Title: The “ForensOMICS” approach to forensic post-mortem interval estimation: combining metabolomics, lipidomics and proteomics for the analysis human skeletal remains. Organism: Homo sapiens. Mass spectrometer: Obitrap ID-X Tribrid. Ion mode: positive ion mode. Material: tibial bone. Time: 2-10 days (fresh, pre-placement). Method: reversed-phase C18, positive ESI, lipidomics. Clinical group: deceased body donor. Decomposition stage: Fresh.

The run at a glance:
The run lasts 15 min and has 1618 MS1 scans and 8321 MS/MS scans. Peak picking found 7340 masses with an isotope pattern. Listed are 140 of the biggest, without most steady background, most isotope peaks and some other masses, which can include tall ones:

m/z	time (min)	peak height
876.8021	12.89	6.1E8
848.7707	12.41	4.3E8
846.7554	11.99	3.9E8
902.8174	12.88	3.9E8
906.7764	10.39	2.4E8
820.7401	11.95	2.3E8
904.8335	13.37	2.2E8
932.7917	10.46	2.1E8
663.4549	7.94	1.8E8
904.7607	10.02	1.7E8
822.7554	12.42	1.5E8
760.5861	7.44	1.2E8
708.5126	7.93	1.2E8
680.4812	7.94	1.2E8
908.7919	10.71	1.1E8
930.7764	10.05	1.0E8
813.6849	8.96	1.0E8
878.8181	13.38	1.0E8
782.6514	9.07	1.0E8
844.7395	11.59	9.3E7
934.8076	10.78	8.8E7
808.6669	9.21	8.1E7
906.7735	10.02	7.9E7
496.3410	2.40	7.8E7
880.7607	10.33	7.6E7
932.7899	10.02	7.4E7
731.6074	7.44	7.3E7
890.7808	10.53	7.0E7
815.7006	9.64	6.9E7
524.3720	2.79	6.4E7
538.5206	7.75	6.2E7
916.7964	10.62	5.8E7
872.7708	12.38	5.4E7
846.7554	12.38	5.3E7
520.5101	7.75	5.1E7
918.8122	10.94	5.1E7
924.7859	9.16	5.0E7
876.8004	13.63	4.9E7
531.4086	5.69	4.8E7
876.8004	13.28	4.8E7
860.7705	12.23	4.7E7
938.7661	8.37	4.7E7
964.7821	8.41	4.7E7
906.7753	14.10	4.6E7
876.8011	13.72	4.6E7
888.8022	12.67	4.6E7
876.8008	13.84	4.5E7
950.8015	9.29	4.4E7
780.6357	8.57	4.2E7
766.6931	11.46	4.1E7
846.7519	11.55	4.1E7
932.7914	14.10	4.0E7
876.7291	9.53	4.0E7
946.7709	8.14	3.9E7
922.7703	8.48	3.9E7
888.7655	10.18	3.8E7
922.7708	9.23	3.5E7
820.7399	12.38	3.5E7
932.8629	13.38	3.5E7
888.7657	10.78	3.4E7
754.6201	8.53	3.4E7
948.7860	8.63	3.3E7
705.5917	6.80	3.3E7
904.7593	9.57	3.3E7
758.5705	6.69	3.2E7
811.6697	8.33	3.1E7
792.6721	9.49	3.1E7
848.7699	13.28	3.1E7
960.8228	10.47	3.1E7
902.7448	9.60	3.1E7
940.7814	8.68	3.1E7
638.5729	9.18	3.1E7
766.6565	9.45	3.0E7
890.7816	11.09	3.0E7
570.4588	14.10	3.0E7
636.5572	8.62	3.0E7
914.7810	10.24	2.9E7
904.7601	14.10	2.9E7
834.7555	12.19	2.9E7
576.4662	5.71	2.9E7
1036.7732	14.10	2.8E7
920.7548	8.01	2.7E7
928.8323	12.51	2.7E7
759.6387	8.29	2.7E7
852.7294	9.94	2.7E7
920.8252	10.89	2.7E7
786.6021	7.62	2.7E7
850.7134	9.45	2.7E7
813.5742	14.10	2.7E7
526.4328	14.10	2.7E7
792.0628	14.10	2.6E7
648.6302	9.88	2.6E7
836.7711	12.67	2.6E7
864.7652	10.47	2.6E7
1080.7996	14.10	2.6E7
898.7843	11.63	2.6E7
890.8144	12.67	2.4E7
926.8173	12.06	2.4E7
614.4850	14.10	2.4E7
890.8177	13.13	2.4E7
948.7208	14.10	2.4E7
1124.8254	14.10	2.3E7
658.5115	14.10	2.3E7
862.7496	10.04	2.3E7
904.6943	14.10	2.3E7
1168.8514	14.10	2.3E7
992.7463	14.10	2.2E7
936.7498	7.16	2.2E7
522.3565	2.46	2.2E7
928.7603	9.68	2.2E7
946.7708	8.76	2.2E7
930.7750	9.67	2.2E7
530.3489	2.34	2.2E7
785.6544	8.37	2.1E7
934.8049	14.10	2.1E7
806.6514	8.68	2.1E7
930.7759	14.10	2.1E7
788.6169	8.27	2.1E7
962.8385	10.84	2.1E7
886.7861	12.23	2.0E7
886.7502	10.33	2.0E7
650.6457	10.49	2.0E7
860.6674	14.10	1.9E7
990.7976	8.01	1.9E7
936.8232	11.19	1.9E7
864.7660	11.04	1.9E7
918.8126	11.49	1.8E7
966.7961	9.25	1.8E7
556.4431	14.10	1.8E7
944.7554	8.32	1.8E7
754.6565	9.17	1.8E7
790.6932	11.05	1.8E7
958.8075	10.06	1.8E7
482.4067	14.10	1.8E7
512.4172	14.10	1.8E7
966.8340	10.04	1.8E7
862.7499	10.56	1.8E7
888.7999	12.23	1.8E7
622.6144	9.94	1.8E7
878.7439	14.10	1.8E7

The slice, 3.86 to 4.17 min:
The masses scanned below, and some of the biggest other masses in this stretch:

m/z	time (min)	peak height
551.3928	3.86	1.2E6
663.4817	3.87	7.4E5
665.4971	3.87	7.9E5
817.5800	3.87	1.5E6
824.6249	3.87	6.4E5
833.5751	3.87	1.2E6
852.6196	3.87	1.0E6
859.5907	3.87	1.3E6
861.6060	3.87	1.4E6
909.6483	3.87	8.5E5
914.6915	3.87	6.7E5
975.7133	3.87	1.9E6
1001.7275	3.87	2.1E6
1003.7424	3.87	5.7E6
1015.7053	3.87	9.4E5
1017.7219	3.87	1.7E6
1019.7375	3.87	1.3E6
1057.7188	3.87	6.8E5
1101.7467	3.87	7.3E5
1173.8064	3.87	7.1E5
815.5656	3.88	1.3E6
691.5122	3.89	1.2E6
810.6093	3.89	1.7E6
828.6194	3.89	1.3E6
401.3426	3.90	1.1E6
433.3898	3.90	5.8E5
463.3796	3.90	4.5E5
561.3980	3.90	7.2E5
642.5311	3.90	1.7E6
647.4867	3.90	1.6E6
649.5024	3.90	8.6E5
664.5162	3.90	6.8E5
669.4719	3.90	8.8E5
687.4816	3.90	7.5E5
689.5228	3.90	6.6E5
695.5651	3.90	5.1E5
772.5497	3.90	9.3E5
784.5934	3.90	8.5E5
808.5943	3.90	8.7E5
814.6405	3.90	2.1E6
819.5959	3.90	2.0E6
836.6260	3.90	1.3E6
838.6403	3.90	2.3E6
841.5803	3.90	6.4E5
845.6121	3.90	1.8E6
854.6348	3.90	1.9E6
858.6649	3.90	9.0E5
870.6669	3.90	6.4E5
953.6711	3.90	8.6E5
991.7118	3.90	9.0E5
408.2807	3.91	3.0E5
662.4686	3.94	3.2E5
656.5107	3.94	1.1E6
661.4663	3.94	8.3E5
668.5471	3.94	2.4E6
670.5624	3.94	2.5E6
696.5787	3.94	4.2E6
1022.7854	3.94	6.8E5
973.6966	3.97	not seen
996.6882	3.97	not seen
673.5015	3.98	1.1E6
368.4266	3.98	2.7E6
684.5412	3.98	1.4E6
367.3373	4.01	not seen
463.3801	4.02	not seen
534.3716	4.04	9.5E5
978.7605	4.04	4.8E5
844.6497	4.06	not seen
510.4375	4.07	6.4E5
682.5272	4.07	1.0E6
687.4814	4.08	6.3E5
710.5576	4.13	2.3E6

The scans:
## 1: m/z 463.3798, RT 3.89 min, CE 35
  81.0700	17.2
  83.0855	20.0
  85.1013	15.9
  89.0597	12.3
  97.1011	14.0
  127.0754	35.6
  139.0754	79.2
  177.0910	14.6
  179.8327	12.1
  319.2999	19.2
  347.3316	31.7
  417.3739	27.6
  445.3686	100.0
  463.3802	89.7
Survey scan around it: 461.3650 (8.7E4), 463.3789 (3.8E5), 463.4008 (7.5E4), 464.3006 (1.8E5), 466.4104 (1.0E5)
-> Tentative composition C29H51O4+.
Fragment ions: m/z 463.3802 precursor | m/z 445.3686 C29H49O3+ loss of H2O | m/z 417.3739 C28H49O2+ loss of CH2O2 | m/z 347.3316 C24H43O+ loss of C5H8O3 | m/z 319.2999 C22H39O+ loss of C7H12O3 | m/z 177.0910 C11H13O2+ | m/z 139.0754 C8H11O2+ | m/z 127.0754 C7H11O2+ | m/z 97.1011 C7H13+ | m/z 85.1013 C6H13+ | m/z 83.0855 C6H11+ | m/z 81.0700 C6H9+
Candidates for C29H50O4 [M+H]+, with the chance of each: Alpha-Tocospiro A, CC(=O)C1(O)C(C)=C(C)C(=O)C12CCC(C)(CCCC(C)CCCC(C)CCCC(C)C)O2: 0.24 | CC(=O)C12OC(C)(CCCC(C)CCCC(C)CCCC(C)C)CCC1(O)C(=O)C(C)=C2C: 0.07 | CC1=C(C)C(=O)C2(C)OC(C)(CCCC(C)CCCC(C)CCCC(C)C)CCC2(O)C1=O: 0.05 | CC1=C(C)C(=O)C2(CCC(C)(O)CCCC(C)CCCC(C)CCCC(C)C)OC2(C)C1=O: 0.05 | CC1=C(C)C(=O)C2(CCC(C)(CCCC(C)CCCC(C)CCCC(C)C)O2)C(C)(O)C1=O: 0.05 | not listed: 0.54

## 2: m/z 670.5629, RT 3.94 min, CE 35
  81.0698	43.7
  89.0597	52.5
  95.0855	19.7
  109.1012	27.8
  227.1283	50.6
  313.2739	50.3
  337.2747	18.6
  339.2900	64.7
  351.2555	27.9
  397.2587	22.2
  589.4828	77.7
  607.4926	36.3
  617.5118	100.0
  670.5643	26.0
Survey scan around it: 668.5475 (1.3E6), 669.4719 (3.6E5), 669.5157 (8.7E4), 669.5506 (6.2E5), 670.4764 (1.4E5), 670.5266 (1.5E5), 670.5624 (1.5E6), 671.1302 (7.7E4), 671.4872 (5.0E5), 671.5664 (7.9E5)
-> Ion formula C39H76NO7+; adduct and structure open.
Fragment ions: m/z 670.5643 precursor | m/z 617.5118 C39H69O5+ loss of 2 H2O + NH3 | m/z 607.4926 C37H67O6+ | m/z 589.4828 C37H65O5+ | m/z 351.2555 C24H33NO+• | m/z 339.2900 C21H39O3+ | m/z 337.2747 C21H37O3+ | m/z 313.2739 C19H37O3+ | m/z 227.1283 C12H19O4+ | m/z 109.1012 C8H13+ | m/z 95.0855 C7H11+ | m/z 81.0698 C6H9+

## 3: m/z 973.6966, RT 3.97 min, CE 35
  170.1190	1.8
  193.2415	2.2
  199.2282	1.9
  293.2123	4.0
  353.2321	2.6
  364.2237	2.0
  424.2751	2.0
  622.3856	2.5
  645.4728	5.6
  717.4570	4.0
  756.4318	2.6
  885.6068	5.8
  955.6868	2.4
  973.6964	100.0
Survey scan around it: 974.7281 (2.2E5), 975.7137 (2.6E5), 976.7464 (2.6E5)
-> Precursor loses H2O to 955.6868.

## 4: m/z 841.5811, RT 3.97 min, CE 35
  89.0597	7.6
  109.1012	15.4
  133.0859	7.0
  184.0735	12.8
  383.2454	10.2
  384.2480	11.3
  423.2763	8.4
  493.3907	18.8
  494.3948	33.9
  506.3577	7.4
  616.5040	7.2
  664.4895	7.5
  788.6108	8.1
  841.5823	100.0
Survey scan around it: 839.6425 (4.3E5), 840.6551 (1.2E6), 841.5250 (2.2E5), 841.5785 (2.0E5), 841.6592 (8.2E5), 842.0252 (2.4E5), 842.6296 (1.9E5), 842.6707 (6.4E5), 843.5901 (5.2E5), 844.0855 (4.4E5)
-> Small ions: 109.1012 C8H13+, 89.0597 C4H9O2+. The spectrum may be mixed.

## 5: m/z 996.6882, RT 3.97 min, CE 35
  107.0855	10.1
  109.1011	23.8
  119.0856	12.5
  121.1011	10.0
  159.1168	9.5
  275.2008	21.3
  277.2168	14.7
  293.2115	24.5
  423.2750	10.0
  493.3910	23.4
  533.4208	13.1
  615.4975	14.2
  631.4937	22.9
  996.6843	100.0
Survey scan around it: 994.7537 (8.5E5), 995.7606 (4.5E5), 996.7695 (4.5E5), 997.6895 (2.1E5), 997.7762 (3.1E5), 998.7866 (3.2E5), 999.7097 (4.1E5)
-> Small ions: 159.1168 C12H15+, 119.0856 C9H11+, 109.1011 C8H13+, 107.0855 C8H11+.

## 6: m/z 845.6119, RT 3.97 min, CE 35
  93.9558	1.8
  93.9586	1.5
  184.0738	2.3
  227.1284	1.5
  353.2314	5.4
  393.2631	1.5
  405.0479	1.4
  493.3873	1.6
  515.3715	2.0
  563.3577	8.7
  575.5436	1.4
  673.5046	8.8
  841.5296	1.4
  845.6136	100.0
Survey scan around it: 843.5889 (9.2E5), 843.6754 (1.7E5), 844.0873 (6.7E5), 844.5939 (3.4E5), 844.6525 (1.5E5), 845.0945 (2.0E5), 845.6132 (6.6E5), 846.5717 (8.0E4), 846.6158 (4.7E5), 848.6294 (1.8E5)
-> No annotation.

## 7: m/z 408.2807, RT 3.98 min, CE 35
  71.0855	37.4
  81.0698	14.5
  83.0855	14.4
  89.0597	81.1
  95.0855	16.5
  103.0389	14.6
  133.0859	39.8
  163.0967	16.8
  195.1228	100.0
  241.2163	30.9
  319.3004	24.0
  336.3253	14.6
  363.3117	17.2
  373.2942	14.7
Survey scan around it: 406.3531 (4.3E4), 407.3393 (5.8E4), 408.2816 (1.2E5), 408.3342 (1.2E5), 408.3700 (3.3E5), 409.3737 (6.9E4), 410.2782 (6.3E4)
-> Small ions: 163.0967 C7H15O4+, 103.0389 C4H7O3+, 95.0855 C7H11+, 89.0597 C4H9O2+, 83.0855 C6H11+, 81.0698 C6H9+, 71.0855 C5H11+. The spectrum may be mixed.

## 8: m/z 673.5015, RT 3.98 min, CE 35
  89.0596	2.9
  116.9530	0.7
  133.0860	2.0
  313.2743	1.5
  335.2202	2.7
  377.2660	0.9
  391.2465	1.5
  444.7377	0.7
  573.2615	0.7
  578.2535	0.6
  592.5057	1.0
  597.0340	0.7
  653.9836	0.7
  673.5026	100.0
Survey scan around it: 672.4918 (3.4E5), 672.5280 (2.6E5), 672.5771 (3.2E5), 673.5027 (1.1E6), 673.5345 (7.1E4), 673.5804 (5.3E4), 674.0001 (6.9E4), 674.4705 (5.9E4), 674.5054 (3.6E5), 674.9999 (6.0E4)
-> Tentative composition C39H70NaO7+.
Fragment ions: m/z 673.5026 precursor | m/z 377.2660 C21H38NaO4+ | m/z 313.2743 C19H37O3+

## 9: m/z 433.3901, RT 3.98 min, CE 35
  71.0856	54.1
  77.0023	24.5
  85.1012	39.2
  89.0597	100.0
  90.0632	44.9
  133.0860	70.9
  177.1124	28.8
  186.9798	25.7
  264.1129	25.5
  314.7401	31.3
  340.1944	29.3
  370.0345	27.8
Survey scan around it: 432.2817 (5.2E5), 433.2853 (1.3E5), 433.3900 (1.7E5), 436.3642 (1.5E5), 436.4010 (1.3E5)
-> Tentative composition C25H53O5+. This scan alone may not settle the call.
Fragment ions: m/z 85.1012 C6H13+ | m/z 71.0856 C5H11+
Candidates for C25H52O5 [M+H]+, with the chance of each: 2-[2-[2-(2-heptadecoxyethoxy)ethoxy]ethoxy]ethanol, CCCCCCCCCCCCCCCCCOCCOCCOCCOCCO: 0.11 | 1-[2-[2-[2-(2-pentoxyethoxy)ethoxy]ethoxy]ethoxy]dodecane, CCCCCCCCCCCCOCCOCCOCCOCCOCCCCC: 0.04 | not listed: 0.85

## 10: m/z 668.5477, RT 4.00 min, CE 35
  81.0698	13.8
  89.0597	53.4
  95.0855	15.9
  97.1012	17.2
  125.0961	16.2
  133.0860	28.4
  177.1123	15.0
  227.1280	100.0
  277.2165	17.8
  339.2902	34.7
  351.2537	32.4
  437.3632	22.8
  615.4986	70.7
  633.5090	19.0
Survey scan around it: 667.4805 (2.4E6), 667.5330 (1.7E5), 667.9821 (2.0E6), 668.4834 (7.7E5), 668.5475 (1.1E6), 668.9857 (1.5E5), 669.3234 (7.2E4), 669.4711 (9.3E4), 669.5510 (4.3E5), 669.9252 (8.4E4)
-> Tentative composition C39H74NO7+. The spectrum may be mixed.
Fragment ions: m/z 633.5090 C39H69O6+ loss of H2O + NH3 | m/z 615.4986 C39H67O5+ loss of 2 H2O + NH3 | m/z 437.3632 C27H49O4+ | m/z 351.2537 C21H35O4+ | m/z 339.2902 C21H39O3+ | m/z 277.2165 C18H29O2+ | m/z 227.1280 C12H19O4+ | m/z 125.0961 C8H13O+ | m/z 97.1012 C7H13+ | m/z 95.0855 C7H11+ | m/z 81.0698 C6H9+

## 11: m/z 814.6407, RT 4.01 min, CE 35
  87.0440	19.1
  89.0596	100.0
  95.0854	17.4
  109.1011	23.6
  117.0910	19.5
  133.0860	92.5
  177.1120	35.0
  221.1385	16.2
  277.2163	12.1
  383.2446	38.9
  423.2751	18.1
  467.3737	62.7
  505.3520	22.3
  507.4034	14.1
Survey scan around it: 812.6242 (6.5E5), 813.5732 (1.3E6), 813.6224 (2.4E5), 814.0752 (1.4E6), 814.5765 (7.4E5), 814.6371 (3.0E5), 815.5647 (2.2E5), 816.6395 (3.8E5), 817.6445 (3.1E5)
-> Small ions: 117.0910 C6H13O2+, 109.1011 C8H13+, 95.0854 C7H11+, 89.0596 C4H9O2+, 87.0440 C4H7O2+. The spectrum may be mixed.

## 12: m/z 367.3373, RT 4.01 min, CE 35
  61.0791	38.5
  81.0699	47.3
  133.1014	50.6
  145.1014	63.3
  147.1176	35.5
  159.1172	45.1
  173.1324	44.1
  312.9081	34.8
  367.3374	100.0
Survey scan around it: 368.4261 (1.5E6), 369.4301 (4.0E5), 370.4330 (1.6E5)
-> Tentative composition C27H43+.
Fragment ions: m/z 367.3374 precursor | m/z 173.1324 C13H17+ loss of C14H26 | m/z 159.1172 C12H15+ | m/z 147.1176 C11H15+ | m/z 145.1014 C11H13+ | m/z 81.0699 C6H9+
Candidates, with the chance of each: 7alpha-Hydroxycholesterol, CC(C)CCCC(C)C1CCC2C3C(O)C=C4CC(O)CCC4(C)C3CCC12C as [M+H-2H2O]+: 0.27 | CC(C)CCCC(C)C1CCC2C3C=CC4=CC=CCC4(C)C3CCC12C as [M+H]+: 0.04 | not listed: 0.69

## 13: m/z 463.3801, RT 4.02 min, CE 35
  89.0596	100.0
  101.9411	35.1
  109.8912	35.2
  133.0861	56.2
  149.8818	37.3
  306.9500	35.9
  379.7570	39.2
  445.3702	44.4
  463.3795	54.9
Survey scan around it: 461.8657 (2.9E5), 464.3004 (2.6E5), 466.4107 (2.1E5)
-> Tentative composition C29H51O4+. This scan alone may not settle the call.

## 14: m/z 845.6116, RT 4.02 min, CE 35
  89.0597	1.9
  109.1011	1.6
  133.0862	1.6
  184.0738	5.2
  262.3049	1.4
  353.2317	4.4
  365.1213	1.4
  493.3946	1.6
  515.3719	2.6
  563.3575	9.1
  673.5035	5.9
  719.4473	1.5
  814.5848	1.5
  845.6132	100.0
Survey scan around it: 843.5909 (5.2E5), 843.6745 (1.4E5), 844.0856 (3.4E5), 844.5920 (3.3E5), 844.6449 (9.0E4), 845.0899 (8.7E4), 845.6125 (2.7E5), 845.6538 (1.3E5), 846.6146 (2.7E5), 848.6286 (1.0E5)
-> Small ions: 109.1011 C8H13+, 89.0597 C4H9O2+.

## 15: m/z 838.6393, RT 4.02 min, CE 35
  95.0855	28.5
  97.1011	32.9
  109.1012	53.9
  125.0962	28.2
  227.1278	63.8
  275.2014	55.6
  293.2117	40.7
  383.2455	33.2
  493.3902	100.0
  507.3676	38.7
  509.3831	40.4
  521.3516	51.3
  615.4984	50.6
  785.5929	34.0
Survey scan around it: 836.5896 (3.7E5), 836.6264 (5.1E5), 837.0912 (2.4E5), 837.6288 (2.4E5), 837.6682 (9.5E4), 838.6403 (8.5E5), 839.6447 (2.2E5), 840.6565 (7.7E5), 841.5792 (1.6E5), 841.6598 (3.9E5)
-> Small ions: 125.0962 C8H13O+, 109.1012 C8H13+, 97.1011 C7H13+, 95.0855 C7H11+.

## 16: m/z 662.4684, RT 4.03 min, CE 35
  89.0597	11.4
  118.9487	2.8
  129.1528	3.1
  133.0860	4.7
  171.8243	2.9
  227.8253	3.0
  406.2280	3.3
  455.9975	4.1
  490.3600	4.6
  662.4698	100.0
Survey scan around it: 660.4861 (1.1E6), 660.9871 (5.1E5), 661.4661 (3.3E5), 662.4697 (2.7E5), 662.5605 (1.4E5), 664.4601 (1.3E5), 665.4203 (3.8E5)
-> Tentative composition C31H68NO13+. This scan alone may not settle the call.

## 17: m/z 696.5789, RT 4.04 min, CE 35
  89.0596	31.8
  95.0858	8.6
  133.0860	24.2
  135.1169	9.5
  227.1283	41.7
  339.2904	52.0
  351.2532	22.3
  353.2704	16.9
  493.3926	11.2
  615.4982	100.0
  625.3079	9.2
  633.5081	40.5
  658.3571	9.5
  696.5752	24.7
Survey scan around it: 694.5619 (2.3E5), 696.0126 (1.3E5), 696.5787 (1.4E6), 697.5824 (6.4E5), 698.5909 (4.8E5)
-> Likely formula C41H74O7 ([M+NH4]+, ion C41H78NO7+).
Fragment ions: m/z 696.5752 precursor | m/z 633.5081 C39H69O6+ | m/z 615.4982 C39H67O5+ | m/z 353.2704 C24H35NO+• | m/z 351.2532 C21H35O4+ | m/z 339.2904 C21H39O3+ | m/z 227.1283 C12H19O4+ | m/z 95.0858 C7H11+

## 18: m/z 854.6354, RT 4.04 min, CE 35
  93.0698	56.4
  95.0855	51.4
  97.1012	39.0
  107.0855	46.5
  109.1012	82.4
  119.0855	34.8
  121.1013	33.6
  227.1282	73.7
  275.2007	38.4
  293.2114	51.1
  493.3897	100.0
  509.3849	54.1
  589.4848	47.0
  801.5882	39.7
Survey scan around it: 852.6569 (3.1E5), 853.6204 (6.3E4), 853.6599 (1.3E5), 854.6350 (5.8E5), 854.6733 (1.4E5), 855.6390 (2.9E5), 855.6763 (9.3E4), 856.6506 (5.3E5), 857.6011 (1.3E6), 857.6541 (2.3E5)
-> Small ions: 119.0855 C9H11+, 109.1012 C8H13+, 107.0855 C8H11+, 97.1012 C7H13+, 95.0855 C7H11+, 93.0698 C7H9+.

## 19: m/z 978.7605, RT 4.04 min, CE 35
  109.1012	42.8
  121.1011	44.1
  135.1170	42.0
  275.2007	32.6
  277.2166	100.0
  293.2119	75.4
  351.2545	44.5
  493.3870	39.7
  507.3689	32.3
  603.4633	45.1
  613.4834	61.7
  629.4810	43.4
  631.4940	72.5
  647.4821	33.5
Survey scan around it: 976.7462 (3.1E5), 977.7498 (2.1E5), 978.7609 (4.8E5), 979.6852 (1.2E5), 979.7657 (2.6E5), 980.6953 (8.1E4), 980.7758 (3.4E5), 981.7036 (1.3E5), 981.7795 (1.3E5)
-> Small ions: 109.1012 C8H13+.

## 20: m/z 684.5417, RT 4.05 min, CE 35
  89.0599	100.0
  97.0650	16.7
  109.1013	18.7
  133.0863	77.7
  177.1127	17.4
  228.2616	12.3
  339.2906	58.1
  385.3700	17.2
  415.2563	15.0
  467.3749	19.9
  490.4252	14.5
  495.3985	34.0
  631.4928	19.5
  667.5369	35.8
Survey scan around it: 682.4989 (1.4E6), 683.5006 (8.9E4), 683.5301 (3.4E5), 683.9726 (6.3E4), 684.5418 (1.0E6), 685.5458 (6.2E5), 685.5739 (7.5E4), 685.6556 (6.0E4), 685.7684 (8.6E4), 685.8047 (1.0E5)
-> Tentative composition C39H74NO8+. This scan alone may not settle the call.
Fragment ions: m/z 667.5369 C39H73NO7+• | m/z 631.4928 C39H67O6+ loss of 2 H2O + NH3 | m/z 490.4252 C31H56NO3+ loss of C8H18O5 | m/z 467.3749 C28H51O5+ | m/z 415.2563 C21H37NO7+• | m/z 385.3700 C27H47N+• | m/z 339.2906 C21H39O3+ | m/z 109.1013 C8H13+ | m/z 97.0650 C6H9O+

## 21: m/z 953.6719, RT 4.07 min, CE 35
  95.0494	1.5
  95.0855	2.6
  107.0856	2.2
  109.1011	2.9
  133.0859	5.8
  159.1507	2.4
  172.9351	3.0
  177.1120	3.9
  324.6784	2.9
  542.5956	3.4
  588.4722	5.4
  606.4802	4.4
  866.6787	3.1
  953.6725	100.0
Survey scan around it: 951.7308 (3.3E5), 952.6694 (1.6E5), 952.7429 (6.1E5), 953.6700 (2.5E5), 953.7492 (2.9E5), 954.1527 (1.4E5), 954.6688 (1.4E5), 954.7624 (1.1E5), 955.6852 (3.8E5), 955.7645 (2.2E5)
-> Tentatively CCC1OC(OC2C(OC3CCC4(C)C(CCC5(C)C4CC=C4C6CC(C)(C)CCC6(C(=O)O)C(OC)CC45C)C3(C)C=O)OC(C(C)=O)C(C)C2OC2OCC(C)C(C)C2C)C(C)C(C)C1C (C57H92O11, [M+H]+). The spectrum may be mixed.
Fragment ions: m/z 953.6725 precursor | m/z 588.4722 C37H64O5+• | m/z 109.1011 C8H13+ | m/z 107.0856 C8H11+ | m/z 95.0855 C7H11+ | m/z 95.0494 C6H7O+

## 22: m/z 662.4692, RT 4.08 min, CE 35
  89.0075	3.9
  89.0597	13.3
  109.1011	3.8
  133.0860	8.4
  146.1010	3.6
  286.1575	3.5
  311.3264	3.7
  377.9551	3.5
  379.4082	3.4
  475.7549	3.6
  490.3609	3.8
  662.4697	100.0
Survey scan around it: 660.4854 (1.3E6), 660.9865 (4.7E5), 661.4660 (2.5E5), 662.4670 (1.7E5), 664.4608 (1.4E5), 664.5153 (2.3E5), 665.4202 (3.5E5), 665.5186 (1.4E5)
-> Tentative composition C31H68NO13+. This scan alone may not settle the call.

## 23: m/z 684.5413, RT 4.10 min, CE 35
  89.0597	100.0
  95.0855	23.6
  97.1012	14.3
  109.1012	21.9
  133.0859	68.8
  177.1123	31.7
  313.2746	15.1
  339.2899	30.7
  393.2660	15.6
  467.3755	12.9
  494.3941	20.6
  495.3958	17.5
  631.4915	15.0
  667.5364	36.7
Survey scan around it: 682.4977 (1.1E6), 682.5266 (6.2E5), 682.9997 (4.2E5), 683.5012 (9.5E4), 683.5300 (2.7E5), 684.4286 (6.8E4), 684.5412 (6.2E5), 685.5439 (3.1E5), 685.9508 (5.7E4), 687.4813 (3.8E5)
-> Tentative composition C39H74NO8+. This scan alone may not settle the call.
Fragment ions: m/z 667.5364 C39H73NO7+• | m/z 631.4915 C39H67O6+ loss of 2 H2O + NH3 | m/z 339.2899 C21H39O3+ | m/z 313.2746 C19H37O3+ | m/z 109.1012 C8H13+ | m/z 97.1012 C7H13+ | m/z 95.0855 C7H11+

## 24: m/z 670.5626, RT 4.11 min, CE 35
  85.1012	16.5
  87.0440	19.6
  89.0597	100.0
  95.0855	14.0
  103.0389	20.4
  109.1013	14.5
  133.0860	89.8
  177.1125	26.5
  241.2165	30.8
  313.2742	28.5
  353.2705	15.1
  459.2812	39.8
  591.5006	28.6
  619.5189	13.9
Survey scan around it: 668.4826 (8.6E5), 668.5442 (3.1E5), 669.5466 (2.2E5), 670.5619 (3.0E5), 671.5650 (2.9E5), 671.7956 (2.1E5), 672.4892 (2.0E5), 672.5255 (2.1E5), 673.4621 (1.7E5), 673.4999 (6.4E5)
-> Small ions: 109.1013 C8H13+, 103.0389 C4H7O3+, 95.0855 C7H11+, 89.0597 C4H9O2+, 87.0440 C4H7O2+, 85.1012 C6H13+.

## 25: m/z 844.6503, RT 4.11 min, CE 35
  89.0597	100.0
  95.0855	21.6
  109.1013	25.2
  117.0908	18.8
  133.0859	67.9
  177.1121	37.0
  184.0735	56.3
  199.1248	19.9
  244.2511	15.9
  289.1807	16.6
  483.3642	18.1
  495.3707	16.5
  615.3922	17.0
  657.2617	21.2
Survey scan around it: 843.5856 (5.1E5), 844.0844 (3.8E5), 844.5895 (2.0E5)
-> Small ions: 117.0908 C6H13O2+, 109.1013 C8H13+, 95.0855 C7H11+, 89.0597 C4H9O2+.

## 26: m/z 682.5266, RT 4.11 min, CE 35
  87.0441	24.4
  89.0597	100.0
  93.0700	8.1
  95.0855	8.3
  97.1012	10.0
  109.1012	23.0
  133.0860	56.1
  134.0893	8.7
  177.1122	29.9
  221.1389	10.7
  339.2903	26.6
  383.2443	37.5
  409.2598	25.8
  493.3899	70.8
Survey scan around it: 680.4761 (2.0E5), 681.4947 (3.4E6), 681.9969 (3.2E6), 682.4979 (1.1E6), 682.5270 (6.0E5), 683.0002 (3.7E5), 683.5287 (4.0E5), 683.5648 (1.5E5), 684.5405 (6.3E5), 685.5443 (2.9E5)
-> Tentative composition C39H72NO8+. This scan alone may not settle the call. The spectrum may be mixed.
Fragment ions: m/z 493.3899 C30H53O5+ loss of C9H19NO3 | m/z 409.2598 C23H37O6+ | m/z 383.2443 C21H35O6+ | m/z 339.2903 C21H39O3+ | m/z 109.1012 C8H13+ | m/z 97.1012 C7H13+ | m/z 95.0855 C7H11+ | m/z 93.0700 C7H9+ | m/z 87.0441 C4H7O2+

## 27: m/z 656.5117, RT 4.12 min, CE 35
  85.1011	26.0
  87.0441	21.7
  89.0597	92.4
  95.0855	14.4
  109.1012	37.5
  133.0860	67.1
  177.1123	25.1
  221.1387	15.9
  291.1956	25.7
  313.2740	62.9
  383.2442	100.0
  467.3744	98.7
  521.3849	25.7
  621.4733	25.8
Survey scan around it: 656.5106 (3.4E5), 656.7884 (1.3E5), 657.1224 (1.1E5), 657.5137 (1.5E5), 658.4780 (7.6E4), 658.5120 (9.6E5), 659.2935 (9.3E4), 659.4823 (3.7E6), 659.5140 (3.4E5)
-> Tentative composition C37H70NO8+.
Fragment ions: m/z 621.4733 C37H65O7+ loss of H2O + NH3 | m/z 467.3744 C28H51O5+ loss of C9H19NO3 | m/z 383.2442 C21H35O6+ | m/z 313.2740 C19H37O3+ | m/z 291.1956 C18H27O3+ | m/z 109.1012 C8H13+ | m/z 95.0855 C7H11+ | m/z 87.0441 C4H7O2+ | m/z 85.1011 C6H13+

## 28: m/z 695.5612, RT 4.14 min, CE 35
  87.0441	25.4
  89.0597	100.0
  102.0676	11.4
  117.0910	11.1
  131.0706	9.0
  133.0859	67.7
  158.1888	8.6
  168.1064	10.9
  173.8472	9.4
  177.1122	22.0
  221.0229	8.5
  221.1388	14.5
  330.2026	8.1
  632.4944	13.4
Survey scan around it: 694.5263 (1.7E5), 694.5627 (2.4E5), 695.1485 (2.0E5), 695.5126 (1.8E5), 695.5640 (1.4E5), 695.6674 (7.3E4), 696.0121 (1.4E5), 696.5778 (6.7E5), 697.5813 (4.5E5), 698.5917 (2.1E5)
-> Tentative composition C39H73N4O6+. What was isolated is the M+2 isotope of that ion. The spectrum may be mixed.

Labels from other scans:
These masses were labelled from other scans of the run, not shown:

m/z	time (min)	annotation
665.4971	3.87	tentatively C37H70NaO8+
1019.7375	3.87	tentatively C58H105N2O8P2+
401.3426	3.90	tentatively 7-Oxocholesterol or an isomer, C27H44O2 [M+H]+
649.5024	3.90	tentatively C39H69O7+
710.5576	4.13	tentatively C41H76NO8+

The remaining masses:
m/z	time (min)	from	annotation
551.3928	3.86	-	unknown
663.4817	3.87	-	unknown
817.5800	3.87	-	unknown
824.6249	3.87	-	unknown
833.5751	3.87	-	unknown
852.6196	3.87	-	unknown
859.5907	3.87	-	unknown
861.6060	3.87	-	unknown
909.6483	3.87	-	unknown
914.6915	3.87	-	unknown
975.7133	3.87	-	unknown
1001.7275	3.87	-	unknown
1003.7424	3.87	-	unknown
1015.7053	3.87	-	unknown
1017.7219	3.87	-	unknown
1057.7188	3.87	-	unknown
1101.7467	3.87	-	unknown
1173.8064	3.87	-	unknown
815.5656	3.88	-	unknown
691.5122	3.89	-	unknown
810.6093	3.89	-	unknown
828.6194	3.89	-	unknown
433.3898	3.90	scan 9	tentatively C25H53O5+
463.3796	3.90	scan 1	tentatively C29H51O4+
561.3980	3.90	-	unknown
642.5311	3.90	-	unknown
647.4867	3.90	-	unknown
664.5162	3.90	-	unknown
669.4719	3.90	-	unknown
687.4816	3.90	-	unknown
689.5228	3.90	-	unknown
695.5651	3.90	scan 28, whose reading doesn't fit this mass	unknown
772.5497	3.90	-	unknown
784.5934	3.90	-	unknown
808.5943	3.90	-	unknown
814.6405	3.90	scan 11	unknown
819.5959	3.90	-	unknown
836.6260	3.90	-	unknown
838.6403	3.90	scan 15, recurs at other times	unknown (perhaps background, or a peak's tail)
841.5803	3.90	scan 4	unknown
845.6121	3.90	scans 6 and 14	unknown
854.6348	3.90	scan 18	unknown
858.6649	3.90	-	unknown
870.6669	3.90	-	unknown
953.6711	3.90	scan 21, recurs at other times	tentatively CCC1OC(OC2C(OC3CCC4(C)C(CCC5(C)C4CC=C4C6CC(C)(C)CCC6(C(=O)O)C(OC)CC45C)C3(C)C=O)OC(C(C)=O)C(C)C2OC2OCC(C)C(C)C2C)C(C)C(C)C1C, C57H92O11 [M+H]+ (the spectrum may be mixed) (perhaps background, or a peak's tail)
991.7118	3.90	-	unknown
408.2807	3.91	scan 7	unknown
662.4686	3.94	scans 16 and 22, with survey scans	probably an isotope peak of 661.4663, and not the ion that its scan alone suggests
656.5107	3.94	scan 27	tentatively C37H70NO8+
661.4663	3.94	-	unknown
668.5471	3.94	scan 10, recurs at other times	tentatively C39H74NO7+ (the spectrum may be mixed) (perhaps background, or a peak's tail)
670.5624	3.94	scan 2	C39H76NO7+
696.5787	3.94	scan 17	probably C41H74O7 [M+NH4]+
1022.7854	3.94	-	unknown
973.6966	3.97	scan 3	unknown
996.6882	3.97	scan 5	unknown
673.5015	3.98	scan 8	tentatively C39H70NaO7+
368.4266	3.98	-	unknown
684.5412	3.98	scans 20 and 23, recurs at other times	tentatively C39H74NO8+ (perhaps background, or a peak's tail)
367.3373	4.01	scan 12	tentatively C27H43+ (not in the survey scan, so doubtful)
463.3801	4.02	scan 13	tentatively C29H51O4+ (not in the survey scan, so doubtful)
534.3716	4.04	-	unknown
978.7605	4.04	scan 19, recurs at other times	unknown (perhaps background, or a peak's tail)
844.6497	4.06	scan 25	unknown
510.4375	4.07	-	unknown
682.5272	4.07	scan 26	tentatively C39H72NO8+ (the spectrum may be mixed)
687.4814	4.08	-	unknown